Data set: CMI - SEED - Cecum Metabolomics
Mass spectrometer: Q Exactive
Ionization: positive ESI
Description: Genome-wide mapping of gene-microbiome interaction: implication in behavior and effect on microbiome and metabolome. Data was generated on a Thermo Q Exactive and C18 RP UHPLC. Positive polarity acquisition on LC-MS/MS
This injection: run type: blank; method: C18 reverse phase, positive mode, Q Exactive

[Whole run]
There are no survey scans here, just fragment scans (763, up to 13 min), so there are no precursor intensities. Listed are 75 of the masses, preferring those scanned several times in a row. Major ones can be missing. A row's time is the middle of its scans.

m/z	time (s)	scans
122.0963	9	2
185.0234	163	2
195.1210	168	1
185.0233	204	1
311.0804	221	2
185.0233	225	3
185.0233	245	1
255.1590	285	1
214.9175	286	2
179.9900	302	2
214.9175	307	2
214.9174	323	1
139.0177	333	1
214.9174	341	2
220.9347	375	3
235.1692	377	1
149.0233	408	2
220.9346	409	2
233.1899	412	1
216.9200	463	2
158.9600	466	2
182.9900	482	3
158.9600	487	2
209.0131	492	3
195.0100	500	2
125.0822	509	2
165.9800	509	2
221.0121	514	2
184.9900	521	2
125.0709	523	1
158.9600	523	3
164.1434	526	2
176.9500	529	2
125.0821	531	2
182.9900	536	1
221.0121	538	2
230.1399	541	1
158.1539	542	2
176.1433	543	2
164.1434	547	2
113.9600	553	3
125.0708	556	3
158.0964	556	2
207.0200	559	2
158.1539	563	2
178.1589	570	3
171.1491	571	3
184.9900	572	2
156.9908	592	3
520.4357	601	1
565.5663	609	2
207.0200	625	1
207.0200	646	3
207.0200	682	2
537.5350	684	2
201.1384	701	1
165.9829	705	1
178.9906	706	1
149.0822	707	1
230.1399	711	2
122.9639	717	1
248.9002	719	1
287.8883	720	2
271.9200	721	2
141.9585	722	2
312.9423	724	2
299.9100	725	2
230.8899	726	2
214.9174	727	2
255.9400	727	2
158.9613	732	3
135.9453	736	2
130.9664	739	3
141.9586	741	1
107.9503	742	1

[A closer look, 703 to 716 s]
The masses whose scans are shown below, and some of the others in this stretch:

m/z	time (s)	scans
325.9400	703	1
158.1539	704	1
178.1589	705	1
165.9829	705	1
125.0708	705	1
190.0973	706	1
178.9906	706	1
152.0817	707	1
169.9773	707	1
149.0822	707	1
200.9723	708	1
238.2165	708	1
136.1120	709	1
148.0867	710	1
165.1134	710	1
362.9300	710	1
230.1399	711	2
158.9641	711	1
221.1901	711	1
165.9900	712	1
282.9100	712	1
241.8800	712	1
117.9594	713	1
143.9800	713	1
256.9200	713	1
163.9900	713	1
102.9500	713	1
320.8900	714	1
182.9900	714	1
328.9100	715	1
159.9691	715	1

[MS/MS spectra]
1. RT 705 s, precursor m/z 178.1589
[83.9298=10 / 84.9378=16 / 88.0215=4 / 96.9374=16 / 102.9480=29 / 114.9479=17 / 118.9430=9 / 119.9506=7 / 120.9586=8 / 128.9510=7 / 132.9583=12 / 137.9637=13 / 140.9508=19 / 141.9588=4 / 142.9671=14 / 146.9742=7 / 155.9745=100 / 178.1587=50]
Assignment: The ion is C12H20N+. This scan alone may not settle the call. Much of the strong signal is not assigned to this ion.

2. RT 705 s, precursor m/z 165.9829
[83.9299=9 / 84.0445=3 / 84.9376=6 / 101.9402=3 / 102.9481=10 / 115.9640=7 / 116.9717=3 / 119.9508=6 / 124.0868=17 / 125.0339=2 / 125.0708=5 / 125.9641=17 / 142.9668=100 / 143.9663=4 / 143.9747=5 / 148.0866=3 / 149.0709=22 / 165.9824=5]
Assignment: Likely inorganic or metal-containing ion. This scan alone may not settle the call.

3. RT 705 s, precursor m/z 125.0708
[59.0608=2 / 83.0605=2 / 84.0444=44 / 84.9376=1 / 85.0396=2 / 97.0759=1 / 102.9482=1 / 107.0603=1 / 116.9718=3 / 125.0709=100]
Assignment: The ion is C6H9N2O+.
Fragment ions: 59.0608 C2H7N2+ (loss of C4H2O); 83.0605 C4H7N2+ (loss of C2H2O); 84.0444 C4H6NO+ (loss of C2H3N); 85.0396 C3H5N2O+ (loss of C3H4); 125.0709 precursor

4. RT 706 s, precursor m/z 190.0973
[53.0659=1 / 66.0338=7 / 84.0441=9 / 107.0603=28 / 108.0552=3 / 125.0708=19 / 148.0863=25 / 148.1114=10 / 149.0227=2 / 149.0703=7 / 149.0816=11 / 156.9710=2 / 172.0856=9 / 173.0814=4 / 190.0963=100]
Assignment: Ion C10H12N3O+, likely [M+H]+ of C10H11N3O; structure open.
Structure candidates for C10H11N3O [M+H]+, most likely first: Cc1cc(C)n2c(=O)cc(C)nc2n1 (in silico), p=0.10; other, p=0.90
Fragment ions: 66.0338 C4H4N+; 84.0441 C4H6NO+; 107.0603 C6H7N2+ (loss of C4H5NO); 108.0552 C5H6N3+ (loss of C5H6O); 125.0708 C6H9N2O+ (loss of C4H3N); 148.0863 C8H10N3+ (loss of C2H2O); 149.0703 C8H9N2O+ (loss of C2H3N); 190.0963 precursor

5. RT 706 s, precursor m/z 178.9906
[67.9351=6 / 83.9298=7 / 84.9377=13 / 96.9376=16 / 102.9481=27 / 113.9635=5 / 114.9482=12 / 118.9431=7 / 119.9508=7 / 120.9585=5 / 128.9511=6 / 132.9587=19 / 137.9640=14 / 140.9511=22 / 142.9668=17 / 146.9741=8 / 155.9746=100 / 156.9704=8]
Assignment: Likely inorganic or metal-containing ion.

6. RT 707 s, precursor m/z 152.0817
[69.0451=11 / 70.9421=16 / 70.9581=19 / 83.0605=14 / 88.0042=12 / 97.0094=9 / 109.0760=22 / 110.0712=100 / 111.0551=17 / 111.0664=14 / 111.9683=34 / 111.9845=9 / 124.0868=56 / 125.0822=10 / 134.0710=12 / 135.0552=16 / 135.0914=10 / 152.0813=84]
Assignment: Ion formula probably C7H10N3O+.
Fragment ions: 69.0451 C3H5N2+ (loss of C4H5NO); 83.0605 C4H7N2+ (loss of C3H3NO); 109.0760 C6H9N2+ (loss of HNCO); 110.0712 C5H8N3+ (loss of C2H2O); 111.0551 C5H7N2O+ (loss of C2H3N); 124.0868 C6H10N3+ (loss of CO); 134.0710 C7H8N3+ (loss of H2O); 135.0552 C7H7N2O+ (loss of NH3); 152.0813 precursor

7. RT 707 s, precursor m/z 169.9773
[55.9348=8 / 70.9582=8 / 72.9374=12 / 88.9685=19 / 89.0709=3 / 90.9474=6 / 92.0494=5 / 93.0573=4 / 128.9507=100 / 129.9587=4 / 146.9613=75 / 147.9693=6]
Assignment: Likely inorganic or metal-containing ion.

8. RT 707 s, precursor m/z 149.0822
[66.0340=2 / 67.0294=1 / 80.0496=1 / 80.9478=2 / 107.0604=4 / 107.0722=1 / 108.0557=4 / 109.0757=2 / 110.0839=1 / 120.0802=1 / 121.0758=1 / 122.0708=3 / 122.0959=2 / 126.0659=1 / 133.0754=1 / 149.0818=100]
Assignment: The ion is C7H9N4+.
Fragment ions: 66.0340 C4H4N+ (loss of C3H5N3); 67.0294 C3H3N2+ (loss of C4H6N2); 80.0496 C5H6N+ (loss of C2H3N3); 107.0604 C6H7N2+ (loss of CH2N2); 108.0557 C5H6N3+ (loss of C2H3N); 109.0757 C6H9N2+ (loss of CN2); 122.0708 C6H8N3+ (loss of HCN); 149.0818 precursor

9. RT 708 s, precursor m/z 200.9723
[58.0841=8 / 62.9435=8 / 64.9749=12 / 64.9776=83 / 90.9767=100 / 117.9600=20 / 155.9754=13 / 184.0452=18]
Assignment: Likely inorganic or metal-containing ion.

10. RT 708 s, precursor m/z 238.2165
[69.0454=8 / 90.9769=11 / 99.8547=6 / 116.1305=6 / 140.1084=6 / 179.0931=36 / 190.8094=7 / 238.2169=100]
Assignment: Ion formula probably C15H28NO+. This ion alone may not settle the call.

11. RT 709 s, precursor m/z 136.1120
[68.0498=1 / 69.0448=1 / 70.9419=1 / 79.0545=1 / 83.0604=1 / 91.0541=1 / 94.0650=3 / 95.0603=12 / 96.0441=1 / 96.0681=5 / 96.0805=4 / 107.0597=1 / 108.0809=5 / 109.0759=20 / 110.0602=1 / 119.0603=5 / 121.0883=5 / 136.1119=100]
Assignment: The ion is C9H14N+.

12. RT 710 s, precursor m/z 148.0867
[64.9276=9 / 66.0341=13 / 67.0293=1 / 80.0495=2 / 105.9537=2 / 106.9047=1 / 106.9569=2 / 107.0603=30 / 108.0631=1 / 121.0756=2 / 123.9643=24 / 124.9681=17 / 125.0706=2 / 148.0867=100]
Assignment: The ion is C8H10N3+.

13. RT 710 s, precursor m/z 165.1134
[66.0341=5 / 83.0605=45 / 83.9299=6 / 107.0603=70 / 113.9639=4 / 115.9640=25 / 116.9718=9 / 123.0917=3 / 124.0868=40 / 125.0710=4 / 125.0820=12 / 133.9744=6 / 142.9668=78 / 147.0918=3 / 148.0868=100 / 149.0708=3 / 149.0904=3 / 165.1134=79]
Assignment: Ion formula probably C8H13N4+.
Fragment ions: 66.0341 C4H4N+ (loss of C4H9N3); 83.0605 C4H7N2+ (loss of C4H6N2); 107.0603 C6H7N2+ (loss of C2H6N2); 124.0868 C6H10N3+ (loss of C2H3N); 125.0820 C5H9N4+ (loss of C3H4); 148.0868 C8H10N3+ (loss of NH3); 165.1134 precursor

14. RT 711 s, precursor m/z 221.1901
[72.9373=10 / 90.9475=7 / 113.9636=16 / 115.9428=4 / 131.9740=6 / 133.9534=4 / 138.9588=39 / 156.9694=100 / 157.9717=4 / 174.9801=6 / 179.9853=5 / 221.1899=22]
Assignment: Likely inorganic or metal-containing ion.

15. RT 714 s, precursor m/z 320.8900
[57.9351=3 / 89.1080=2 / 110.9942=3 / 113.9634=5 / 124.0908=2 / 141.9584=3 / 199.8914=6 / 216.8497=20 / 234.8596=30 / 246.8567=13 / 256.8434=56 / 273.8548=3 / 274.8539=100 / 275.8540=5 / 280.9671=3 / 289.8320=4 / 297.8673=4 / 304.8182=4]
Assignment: Likely inorganic or metal-containing ion.

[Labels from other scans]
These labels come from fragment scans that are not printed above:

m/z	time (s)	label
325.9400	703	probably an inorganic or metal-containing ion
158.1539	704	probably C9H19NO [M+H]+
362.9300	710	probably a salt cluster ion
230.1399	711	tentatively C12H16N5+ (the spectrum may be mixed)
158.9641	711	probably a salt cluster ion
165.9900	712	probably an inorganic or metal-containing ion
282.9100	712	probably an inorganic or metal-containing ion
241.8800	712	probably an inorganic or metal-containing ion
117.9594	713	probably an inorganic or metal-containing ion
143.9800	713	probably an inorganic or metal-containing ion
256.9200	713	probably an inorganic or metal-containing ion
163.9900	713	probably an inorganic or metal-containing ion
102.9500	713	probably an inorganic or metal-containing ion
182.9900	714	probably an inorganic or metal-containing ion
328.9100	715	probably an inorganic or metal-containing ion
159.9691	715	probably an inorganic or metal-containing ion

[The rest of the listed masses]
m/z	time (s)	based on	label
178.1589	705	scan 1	probably C12H20N+ (the spectrum may be mixed)
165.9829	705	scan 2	probably an inorganic or metal-containing ion
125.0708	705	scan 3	C6H9N2O+
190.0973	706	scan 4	probably C10H11N3O [M+H]+
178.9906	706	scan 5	probably an inorganic or metal-containing ion
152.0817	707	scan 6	tentatively C7H10N3O+
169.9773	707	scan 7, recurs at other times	probably an inorganic or metal-containing ion (perhaps background, or a peak's tail)
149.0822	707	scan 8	C7H9N4+
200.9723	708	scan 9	probably an inorganic or metal-containing ion
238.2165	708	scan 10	tentatively C15H28NO+
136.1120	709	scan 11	probably C9H14N+
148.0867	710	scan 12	probably C8H10N3+
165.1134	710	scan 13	tentatively C8H13N4+
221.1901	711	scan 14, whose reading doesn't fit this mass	not assigned
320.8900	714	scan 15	probably an inorganic or metal-containing ion